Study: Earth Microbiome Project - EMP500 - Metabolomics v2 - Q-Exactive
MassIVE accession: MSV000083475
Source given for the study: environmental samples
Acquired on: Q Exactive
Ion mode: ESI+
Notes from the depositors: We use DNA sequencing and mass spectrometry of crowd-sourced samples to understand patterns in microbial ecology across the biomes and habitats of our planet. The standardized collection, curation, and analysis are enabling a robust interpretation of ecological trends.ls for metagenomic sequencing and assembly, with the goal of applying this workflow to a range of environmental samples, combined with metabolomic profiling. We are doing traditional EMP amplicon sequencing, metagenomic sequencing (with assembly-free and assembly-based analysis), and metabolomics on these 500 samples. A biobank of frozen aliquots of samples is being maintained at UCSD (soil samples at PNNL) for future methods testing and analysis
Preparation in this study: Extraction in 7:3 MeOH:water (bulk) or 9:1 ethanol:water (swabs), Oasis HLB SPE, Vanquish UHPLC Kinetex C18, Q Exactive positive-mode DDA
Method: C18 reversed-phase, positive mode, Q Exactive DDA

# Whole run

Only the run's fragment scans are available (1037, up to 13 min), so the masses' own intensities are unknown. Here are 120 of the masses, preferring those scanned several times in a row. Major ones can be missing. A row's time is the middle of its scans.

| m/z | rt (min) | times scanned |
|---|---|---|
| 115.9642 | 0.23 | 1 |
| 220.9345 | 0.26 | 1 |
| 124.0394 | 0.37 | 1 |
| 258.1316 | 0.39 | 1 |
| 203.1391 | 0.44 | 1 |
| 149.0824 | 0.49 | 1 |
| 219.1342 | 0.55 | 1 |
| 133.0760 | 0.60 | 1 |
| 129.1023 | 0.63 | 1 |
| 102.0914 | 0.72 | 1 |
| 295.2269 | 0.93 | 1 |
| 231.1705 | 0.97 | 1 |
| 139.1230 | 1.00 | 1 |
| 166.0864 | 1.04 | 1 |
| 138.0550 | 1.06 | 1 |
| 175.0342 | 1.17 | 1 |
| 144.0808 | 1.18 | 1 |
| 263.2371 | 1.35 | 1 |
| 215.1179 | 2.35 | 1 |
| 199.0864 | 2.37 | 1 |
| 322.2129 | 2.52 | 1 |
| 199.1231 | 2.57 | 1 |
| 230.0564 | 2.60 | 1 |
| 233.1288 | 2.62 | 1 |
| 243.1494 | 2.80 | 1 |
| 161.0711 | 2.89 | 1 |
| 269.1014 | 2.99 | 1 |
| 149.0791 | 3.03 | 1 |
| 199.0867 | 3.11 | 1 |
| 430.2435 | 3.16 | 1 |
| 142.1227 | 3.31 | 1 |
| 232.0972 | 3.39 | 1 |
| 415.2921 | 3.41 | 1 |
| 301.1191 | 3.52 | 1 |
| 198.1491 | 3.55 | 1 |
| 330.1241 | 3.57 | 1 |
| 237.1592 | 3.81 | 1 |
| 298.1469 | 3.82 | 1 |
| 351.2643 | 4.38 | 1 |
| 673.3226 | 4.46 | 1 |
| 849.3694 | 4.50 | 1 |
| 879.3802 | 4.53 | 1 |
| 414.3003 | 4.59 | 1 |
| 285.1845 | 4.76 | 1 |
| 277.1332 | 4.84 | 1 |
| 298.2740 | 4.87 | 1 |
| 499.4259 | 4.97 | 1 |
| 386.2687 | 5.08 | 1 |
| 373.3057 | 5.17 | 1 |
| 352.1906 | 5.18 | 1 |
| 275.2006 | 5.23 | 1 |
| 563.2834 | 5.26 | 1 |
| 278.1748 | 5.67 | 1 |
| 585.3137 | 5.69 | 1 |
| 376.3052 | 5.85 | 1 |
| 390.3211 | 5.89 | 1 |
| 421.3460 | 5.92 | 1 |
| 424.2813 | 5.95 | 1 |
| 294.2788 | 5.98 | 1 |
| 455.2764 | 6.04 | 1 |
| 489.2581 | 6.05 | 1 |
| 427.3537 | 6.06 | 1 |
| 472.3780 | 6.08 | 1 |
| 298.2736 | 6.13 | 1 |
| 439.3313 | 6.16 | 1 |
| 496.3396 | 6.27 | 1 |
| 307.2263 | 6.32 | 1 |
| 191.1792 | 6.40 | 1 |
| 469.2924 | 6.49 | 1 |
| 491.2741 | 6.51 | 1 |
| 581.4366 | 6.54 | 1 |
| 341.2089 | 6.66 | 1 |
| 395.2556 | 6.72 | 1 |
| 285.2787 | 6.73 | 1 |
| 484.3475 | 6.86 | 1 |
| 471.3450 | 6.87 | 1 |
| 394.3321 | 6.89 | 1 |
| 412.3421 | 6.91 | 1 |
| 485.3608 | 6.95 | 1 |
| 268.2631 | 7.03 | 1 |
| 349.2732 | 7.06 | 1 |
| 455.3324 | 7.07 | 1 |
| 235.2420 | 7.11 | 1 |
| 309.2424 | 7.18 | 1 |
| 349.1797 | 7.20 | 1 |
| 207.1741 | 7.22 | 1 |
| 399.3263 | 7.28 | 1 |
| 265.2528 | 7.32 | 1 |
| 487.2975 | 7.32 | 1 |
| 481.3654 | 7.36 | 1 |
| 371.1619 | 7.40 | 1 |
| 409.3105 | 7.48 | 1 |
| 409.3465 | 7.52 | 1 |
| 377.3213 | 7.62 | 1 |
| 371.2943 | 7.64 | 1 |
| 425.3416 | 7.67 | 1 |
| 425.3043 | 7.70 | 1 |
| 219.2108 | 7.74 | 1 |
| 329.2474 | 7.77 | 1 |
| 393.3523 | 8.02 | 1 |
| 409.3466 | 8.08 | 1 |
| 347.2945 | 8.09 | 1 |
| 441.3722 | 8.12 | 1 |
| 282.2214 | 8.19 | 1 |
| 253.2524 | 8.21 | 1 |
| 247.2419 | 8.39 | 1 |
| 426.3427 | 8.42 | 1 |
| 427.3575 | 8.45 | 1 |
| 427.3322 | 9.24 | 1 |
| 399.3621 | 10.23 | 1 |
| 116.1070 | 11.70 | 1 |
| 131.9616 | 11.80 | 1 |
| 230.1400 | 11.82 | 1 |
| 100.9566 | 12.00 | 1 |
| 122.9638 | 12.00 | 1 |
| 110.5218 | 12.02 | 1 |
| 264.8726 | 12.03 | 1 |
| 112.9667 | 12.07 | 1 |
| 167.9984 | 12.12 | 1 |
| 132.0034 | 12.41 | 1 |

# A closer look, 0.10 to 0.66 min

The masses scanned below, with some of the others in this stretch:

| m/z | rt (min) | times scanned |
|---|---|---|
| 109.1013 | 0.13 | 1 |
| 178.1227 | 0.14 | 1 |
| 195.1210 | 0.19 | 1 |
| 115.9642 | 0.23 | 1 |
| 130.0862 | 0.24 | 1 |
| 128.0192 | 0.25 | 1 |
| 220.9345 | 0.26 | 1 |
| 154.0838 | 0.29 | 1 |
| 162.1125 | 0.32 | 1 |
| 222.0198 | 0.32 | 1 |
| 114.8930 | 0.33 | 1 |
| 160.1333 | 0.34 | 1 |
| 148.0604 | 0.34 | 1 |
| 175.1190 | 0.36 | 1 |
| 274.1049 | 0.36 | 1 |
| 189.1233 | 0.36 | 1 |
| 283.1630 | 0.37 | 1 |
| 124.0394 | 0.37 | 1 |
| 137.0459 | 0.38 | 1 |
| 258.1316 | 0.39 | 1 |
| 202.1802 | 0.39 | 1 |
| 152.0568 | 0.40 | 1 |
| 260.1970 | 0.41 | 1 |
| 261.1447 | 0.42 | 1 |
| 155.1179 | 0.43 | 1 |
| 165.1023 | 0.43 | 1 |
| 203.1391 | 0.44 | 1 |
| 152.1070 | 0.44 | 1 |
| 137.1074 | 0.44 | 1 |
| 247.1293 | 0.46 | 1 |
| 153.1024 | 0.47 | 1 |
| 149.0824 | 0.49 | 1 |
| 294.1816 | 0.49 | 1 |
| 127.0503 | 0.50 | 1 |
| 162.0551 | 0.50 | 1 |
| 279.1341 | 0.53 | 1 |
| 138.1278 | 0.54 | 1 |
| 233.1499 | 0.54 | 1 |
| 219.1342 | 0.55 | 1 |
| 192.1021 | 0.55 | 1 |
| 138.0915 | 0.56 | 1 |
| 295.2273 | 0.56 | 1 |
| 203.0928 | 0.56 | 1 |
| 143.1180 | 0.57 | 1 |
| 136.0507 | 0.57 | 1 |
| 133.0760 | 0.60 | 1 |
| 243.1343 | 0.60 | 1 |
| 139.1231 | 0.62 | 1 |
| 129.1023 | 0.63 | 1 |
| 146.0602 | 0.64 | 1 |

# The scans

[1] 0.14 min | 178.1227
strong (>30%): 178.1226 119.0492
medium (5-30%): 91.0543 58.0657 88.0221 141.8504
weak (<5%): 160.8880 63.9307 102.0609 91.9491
The ion is C11H16NO+.
Ranked candidates for C11H16NO [M]+: (3-formylphenyl)methyl-trimethylazanium, C[N+](C)(C)Cc1cccc(C=O)c1 (34%); (2-formylphenyl)methyl-trimethylazanium, C[N+](C)(C)Cc1ccccc1C=O (27%); trimethyl(phenacyl)azanium, C[N+](C)(C)CC(=O)c1ccccc1 (16%); (4-formylphenyl)methyl-trimethylazanium, C[N+](C)(C)Cc1ccc(C=O)cc1 (4%); not listed (19%)
Annotated peaks: 58.0657 C3H8N+; 91.0543 C7H7+ (C4H9NO lost); 119.0492 C8H7O+ (C3H9N lost); 178.1226 C11H16NO+ precursor

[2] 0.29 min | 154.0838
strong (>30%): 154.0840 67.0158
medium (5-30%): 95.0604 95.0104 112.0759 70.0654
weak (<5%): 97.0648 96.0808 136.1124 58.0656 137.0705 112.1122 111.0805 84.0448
Ion C6H13NNaO2+, likely [M+Na]+ of C6H13NO2; structure open.
Annotated peaks: 58.0656 C3H8N+ (C3H5NaO2 lost); 67.0158 C2H4NaO+ (C4H9NO lost); 70.0654 C4H8N+ (C2H5NaO2 lost); 84.0448 C4H6NO+; 95.0104 C3H4NaO2+ (C3H9N lost); 96.0808 C6H10N+; 97.0648 C6H9O+; 112.0759 C6H10NO+; 154.0840 C6H13NNaO2+ precursor

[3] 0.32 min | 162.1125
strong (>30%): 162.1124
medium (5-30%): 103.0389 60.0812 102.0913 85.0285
The ion is C7H16NO3+.
Annotated peaks: 60.0812 C3H10N+; 85.0285 C4H5O2+; 102.0913 C5H12NO+ (C2H4O2 lost); 103.0389 C4H7O3+ (C3H9N lost); 162.1124 C7H16NO3+ precursor

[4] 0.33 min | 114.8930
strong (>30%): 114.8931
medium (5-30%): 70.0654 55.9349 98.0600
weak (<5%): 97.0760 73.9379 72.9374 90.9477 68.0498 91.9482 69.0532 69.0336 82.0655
Formula: undetermined. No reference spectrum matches.

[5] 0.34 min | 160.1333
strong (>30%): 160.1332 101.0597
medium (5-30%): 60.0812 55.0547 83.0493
The ion is C8H18NO2+.
Annotated peaks: 55.0547 C4H7+; 60.0812 C3H10N+; 83.0493 C5H7O+; 101.0597 C5H9O2+ (C3H9N lost); 160.1332 C8H18NO2+ precursor

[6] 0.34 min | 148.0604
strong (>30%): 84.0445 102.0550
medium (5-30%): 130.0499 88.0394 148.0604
[M+H]+ of glutamic acid (C5H9NO4); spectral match. NC(CCC(=O)O)C(=O)O Isomers are not excluded. Compound class: Carboxylic acids and derivatives.
Annotated peaks: 84.0445 C4H6NO+ (CH2O2 + H2O lost); 102.0550 C4H8NO2+ (CH2O2 lost); 130.0499 C5H8NO3+ (H2O lost); 148.0604 C5H10NO4+ precursor

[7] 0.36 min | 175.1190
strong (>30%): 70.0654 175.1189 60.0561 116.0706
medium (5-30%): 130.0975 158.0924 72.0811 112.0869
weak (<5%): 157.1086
[M+H]+, C6H14N4O2, N=C(N)NCCCC(N)C(=O)O, Arginine [level 2]. Belongs to Organic acids and derivatives > Carboxylic acids and derivatives.
Annotated peaks: 70.0654 C4H8N+; 72.0811 C4H10N+; 112.0869 C5H10N3+ (CH5NO2 lost); 116.0706 C5H10NO2+ (*CCCC(N)C(=O)O); 130.0975 C5H12N3O+ (CH3NO lost); 157.1086 C6H13N4O+ (H2O lost); 158.0924 C6H12N3O2+ (NH3 lost); 175.1189 C6H15N4O2+ precursor

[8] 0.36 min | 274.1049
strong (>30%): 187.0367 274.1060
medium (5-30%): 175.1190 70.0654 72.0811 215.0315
The ion is C13H17NNaO4+. This ion alone may not settle the call.
Annotated peaks: 70.0654 C4H8N+; 72.0811 C4H10N+; 187.0367 C9H8NaO3+ (C4H9NO lost); 215.0315 C10H8NaO4+ (C3H9N lost); 274.1060 C13H17NNaO4+ precursor

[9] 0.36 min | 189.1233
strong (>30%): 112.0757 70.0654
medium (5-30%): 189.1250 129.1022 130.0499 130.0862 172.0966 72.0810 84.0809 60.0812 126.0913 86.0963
The ion is C8H17N2O3+. May be an in-source fragment.
Annotated peaks: 60.0812 C3H10N+; 70.0654 C4H8N+; 72.0810 C4H10N+; 84.0809 C5H10N+; 86.0963 C5H12N+; 112.0757 C6H10NO+ (C2H7NO2 lost); 126.0913 C7H12NO+ (CH5NO2 lost); 129.1022 C6H13N2O+ (C2H4O2 lost); 130.0499 C5H8NO3+ (C3H9N lost); 130.0862 C6H12NO2+ (C2H5NO lost); 172.0966 C8H14NO3+ (NH3 lost); 189.1250 C8H17N2O3+ precursor

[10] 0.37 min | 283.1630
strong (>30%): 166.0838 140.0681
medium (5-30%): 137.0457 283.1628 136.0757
Tentative formulas, best first: C12H24N2NaO4+, score 0.08. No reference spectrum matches.

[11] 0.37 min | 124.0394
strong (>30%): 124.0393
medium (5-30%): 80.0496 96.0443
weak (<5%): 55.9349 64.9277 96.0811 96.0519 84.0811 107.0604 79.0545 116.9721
Ion C6H6NO2+, likely [M+H]+ of C6H5NO2; structure open. Class: Pyridines and derivatives. A better scan would help confirm this.
Ranked candidates for C6H5NO2 [M+H]+: nicotinic acid, O=C(O)c1cccnc1 (37%); Isonicotinic acid, O=C(O)c1ccncc1 (11%); not listed (52%)
Annotated peaks: 80.0496 C5H6N+ (CO2 lost); 96.0443 C5H6NO+ (CO lost); 124.0393 C6H6NO2+ precursor

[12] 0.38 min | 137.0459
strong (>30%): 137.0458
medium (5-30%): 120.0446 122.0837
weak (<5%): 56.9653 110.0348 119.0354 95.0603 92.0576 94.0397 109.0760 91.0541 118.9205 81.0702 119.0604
Ion C5H5N4O+, likely [M+H]+ of C5H4N4O; structure open.

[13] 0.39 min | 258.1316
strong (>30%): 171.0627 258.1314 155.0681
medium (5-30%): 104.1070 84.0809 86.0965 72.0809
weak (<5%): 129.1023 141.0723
Low-mass fragments fit 104.1070 C5H14NO+, 86.0965 C5H12N+, 84.0809 C5H10N+, 72.0809 C4H10N+. Possible markers: 104.1070 (choline). Formula: undetermined. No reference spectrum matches.

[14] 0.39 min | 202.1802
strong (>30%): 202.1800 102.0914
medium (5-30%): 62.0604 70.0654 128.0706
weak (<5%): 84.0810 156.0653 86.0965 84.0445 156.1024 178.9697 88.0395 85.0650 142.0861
Level 3: C11H23NO2 | [M+H]+ | 4-Hydroxy-1-(2-hydroxyethyl)-2,2,6,6-tetramethylpiperidine or isomer | CC1(C)CC(O)CC(C)(C)N1CCO.
Annotated peaks: 62.0604 C2H8NO+; 84.0810 C5H10N+; 85.0650 C5H9O+; 102.0914 C5H12NO+; 202.1800 C11H24NO2+ precursor

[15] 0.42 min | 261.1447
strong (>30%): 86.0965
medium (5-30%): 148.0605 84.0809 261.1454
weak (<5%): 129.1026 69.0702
Level 2: Leu-Glu | C11H20N2O5 | [M+H]+ | NC(CC(C)C)C(=O)NC(CCC(=O)O)C(=O)O No standard was run, so an isomer is possible. Class: Organic acids and derivatives > Carboxylic acids and derivatives.
Annotated peaks: 69.0702 C5H9+; 84.0809 C5H10N+; 86.0965 C5H12N+; 129.1026 C6H13N2O+; 148.0605 C5H10NO4+; 261.1454 C11H21N2O5+ precursor

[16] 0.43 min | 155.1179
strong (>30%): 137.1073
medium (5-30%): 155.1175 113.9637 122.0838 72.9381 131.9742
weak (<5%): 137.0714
The ion is C8H15N2O+.
Annotated peaks: 122.0838 C7H10N2+•; 137.1073 C8H13N2+ (H2O lost); 155.1175 C8H15N2O+ precursor

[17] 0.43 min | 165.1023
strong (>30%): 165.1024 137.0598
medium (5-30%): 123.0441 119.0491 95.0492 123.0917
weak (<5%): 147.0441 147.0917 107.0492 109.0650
The ion is C9H13N2O+. A better scan would help confirm this.

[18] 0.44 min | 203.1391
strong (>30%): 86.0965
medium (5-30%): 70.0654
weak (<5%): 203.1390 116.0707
The ion is C9H19N2O3+. Class: Carboxylic acids and derivatives.
Annotated peaks: 70.0654 C4H8N+; 86.0965 C5H12N+; 116.0707 C5H10NO2+ (C4H9NO lost); 203.1390 C9H19N2O3+ precursor

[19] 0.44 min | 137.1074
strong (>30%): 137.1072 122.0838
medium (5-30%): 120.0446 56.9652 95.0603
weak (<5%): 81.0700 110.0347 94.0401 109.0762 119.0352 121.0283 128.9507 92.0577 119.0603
Tentatively N,n-dimethyl-1,4-phenylenediamine, CN(C)c1ccc(N)cc1 (C8H12N2, [M+H]+).
Ranked candidates for C8H12N2 [M+H]+: N,n-dimethyl-1,4-phenylenediamine, CN(C)c1ccc(N)cc1 (56%); 2,3-Diethylpyrazine, CCc1nccnc1CC (12%); 2,6-Diethylpyrazine, CCc1cncc(CC)n1 (5%); not listed (27%)
Annotated peaks: 81.0700 C6H9+ (C2H4N2 lost); 95.0603 C5H7N2+ (C3H6 lost); 109.0762 C6H9N2+ (C2H4 lost); 122.0838 C7H10N2+•; 137.1072 C8H13N2+ precursor

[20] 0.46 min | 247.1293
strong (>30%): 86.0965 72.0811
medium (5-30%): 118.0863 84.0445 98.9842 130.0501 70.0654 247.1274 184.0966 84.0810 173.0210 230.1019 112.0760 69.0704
Ion C10H19N2O5+, likely [M+H]+ of C10H18N2O5; structure open. Class: Carboxylic acids and derivatives.
Ranked candidates for C10H18N2O5 [M+H]+: gamma-glutamylvaline, CC(C)C(NC(=O)CCC(N)C(=O)O)C(=O)O (25%); H-glu-val-oh, CC(C)C(NC(=O)C(N)CCC(=O)O)C(=O)O (7%); Asp-Ile, CCC(C)C(NC(=O)C(N)CC(=O)O)C(=O)O (5%); 2-amino-5-[[(1S)-1-carboxybutyl]amino]-5-oxopentanoic acid, CCCC(NC(=O)CCC(N)C(=O)O)C(=O)O (4%); not listed (59%)
Annotated peaks: 69.0704 C5H9+; 70.0654 C4H8N+; 72.0811 C4H10N+; 84.0445 C4H6NO+; 84.0810 C5H10N+; 86.0965 C5H12N+; 112.0760 C6H10NO+; 118.0863 C5H12NO2+; 130.0501 C5H8NO3+; 184.0966 C9H14NO3+ (CH5NO2 lost); 230.1019 C10H16NO5+ (NH3 lost); 247.1274 C10H19N2O5+ precursor

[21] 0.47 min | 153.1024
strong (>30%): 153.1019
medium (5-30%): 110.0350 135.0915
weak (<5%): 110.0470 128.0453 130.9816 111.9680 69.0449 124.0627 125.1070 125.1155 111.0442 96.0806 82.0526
Best ion formula, uncertain: C8H13N2O+.

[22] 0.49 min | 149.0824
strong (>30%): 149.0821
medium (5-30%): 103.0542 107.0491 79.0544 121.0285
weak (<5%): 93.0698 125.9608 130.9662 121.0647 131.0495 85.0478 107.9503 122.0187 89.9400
Low-mass fragments fit 121.0647 C8H9O+, 107.0491 C7H7O+, 103.0542 C8H7+, 93.0698 C7H9+, 79.0544 C6H7+. Formula: undetermined. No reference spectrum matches.

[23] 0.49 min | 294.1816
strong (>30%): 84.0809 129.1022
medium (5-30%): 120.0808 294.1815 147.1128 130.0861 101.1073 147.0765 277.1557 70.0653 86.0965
Tentatively Lysylphenylalanine, NCCCCC(N)C(=O)NC(Cc1ccccc1)C(=O)O or a related isomer (C15H23N3O3, [M+H]+). Class: Carboxylic acids and derivatives.
Ranked candidates for C15H23N3O3 [M+H]+: Lysylphenylalanine, NCCCCC(N)C(=O)NC(Cc1ccccc1)C(=O)O (37%); phenylalanyllysine, NCCCCC(NC(=O)C(N)Cc1ccccc1)C(=O)O (6%); not listed (57%)
Annotated peaks: 70.0653 C4H8N+; 84.0809 C5H10N+; 86.0965 C5H12N+; 101.1073 C5H13N2+; 120.0808 C8H10N+; 129.1022 C6H13N2O+; 130.0861 C6H12NO2+; 147.0765 C5H11N2O3+; 147.1128 C6H15N2O2+; 294.1815 C15H24N3O3+ precursor

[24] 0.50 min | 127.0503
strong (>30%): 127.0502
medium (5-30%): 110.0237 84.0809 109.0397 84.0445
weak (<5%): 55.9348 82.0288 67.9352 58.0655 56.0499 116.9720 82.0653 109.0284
[M+H]+ of C5H6N2O2, probably Thymine, Cc1cnc(O)nc1O. Class: Diazines.
Ranked candidates for C5H6N2O2 [M+H]+: Thymine, Cc1cnc(O)nc1O (76%); 5-methyl-1,2-dihydropyridazine-3,4-dione, Cc1c[nH][nH]c(=O)c1=O (12%); not listed (12%)
Annotated peaks: 56.0499 C3H6N+ (C2HNO2 lost); 82.0288 C4H4NO+ (CH3NO lost); 84.0445 C4H6NO+ (HNCO lost); 109.0397 C5H5N2O+ (H2O lost); 110.0237 C5H4NO2+ (NH3 lost); 127.0502 C5H7N2O2+ precursor

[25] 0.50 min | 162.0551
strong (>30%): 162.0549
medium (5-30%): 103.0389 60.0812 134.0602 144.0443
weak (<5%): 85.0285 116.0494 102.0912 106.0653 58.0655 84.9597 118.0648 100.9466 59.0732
Best ion formula, uncertain: C9H8NO2+.

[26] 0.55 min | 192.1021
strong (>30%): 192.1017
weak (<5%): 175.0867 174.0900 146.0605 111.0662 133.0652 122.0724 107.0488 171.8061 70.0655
The ion is C11H14NO2+.
Annotated peaks: 70.0655 C4H8N+; 107.0488 C7H7O+ (C4H7NO lost); 122.0724 C8H10O+•; 133.0652 C9H9O+ (C2H5NO lost); 146.0605 C9H8NO+ (C2H6O lost); 192.1017 C11H14NO2+ precursor

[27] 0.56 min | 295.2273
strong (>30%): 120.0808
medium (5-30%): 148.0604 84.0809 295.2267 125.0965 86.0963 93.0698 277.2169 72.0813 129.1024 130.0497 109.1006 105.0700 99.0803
Low-mass fragments fit 125.0965 C8H13O+, 109.1006 C8H13+, 105.0700 C8H9+, 99.0803 C6H11O+, 93.0698 C7H9+, 86.0963 C5H12N+, 84.0809 C5H10N+, 72.0813 C4H10N+. Formula: undetermined. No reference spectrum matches.

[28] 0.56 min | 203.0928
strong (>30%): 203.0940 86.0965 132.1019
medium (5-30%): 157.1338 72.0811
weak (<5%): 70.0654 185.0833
The ion is C10H11N4O+. A better scan would help confirm this. Some main peaks are unassigned, so the spectrum may be mixed.

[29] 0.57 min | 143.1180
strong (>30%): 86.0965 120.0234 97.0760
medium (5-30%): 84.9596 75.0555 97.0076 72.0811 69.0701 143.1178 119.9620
Ion C7H15N2O+, likely [M+H]+ of C7H14N2O; structure open. Class: Carboxylic acids and derivatives. A better scan would help confirm this.
Annotated peaks: 69.0701 C5H9+ (C2H6N2O lost); 72.0811 C4H10N+ (C3H5NO lost); 75.0555 C2H7N2O+ (C5H8 lost); 86.0965 C5H12N+ (C2H3NO lost); 97.0760 C5H9N2+ (C2H6O lost); 143.1178 C7H15N2O+ precursor

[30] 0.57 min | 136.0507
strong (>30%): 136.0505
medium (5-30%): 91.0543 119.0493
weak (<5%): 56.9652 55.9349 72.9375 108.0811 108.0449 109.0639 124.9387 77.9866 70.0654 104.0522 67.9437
Best ion formula, uncertain: C6H6N3O+. This ion alone may not settle the call.

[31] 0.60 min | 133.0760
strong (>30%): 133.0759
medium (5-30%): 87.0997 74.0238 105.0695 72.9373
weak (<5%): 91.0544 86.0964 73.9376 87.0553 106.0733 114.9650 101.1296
The ion is C8H9N2+. A better scan would help confirm this.

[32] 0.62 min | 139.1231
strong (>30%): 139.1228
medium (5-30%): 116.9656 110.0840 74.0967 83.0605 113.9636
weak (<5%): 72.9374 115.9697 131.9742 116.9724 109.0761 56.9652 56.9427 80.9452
Best ion formula, uncertain: C8H15N2+.

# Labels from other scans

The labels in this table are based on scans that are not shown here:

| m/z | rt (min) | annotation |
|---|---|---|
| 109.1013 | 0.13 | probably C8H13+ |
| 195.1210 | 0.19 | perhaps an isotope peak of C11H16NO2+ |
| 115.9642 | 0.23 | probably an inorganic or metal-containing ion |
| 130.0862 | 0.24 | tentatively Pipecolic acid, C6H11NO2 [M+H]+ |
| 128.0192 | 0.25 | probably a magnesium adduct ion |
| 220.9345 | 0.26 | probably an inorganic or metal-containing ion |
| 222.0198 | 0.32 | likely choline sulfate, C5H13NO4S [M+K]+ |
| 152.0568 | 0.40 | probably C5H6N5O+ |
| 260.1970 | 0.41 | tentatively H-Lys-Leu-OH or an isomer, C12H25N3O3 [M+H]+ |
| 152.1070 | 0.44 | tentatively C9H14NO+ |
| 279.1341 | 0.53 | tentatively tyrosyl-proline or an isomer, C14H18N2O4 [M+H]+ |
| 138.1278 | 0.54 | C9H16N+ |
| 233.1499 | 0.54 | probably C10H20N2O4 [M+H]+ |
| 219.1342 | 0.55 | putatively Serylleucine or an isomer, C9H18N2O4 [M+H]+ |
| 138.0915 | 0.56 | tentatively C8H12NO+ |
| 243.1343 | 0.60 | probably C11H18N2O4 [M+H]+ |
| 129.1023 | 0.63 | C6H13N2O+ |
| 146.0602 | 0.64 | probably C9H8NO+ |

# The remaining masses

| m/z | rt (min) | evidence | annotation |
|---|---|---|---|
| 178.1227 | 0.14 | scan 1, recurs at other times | C11H16NO+ (perhaps background, or a peak's tail) |
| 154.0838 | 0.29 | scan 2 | probably C6H13NO2 [M+Na]+ |
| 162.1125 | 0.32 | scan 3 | C7H16NO3+ |
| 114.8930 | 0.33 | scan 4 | unknown |
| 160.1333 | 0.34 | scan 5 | C8H18NO2+ |
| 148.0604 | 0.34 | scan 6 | putatively glutamic acid, C5H9NO4 [M+H]+ |
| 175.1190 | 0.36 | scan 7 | putatively Arginine, C6H14N4O2 [M+H]+ |
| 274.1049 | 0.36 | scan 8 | probably C13H17NNaO4+ |
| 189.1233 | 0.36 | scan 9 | C8H17N2O3+ |
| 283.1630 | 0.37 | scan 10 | unknown |
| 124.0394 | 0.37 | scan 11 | probably C6H5NO2 [M+H]+ |
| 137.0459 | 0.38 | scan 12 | probably C5H4N4O [M+H]+ |
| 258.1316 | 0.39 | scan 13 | unknown |
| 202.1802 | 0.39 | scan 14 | tentatively 4-Hydroxy-1-(2-hydroxyethyl)-2,2,6,6-tetramethylpiperidine or an isomer, C11H23NO2 [M+H]+, usually a lab contaminant |
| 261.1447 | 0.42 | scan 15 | putatively Leu-Glu or an isomer, C11H20N2O5 [M+H]+ |
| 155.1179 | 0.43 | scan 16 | C8H15N2O+ |
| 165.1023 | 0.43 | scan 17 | probably C9H13N2O+ |
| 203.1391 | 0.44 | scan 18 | C9H19N2O3+ |
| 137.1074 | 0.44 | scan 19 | tentatively N,n-dimethyl-1,4-phenylenediamine, C8H12N2 [M+H]+, usually a lab contaminant |
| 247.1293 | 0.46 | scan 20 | probably C10H18N2O5 [M+H]+ |
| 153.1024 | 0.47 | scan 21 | tentatively C8H13N2O+ |
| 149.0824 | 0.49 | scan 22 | unknown |
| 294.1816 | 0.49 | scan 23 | tentatively Lysylphenylalanine or an isomer, C15H23N3O3 [M+H]+ |
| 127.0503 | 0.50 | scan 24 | likely Thymine, C5H6N2O2 [M+H]+ |
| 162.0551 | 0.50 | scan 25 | tentatively C9H8NO2+ |
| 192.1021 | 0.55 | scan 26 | C11H14NO2+ |
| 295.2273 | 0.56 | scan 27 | unknown |
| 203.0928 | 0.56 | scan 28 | probably C10H11N4O+ (the spectrum may be mixed) |
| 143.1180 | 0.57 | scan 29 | probably C7H14N2O [M+H]+ |
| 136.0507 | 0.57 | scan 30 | tentatively C6H6N3O+ |
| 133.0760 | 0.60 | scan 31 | probably C8H9N2+ |
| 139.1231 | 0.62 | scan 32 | tentatively C8H15N2+ |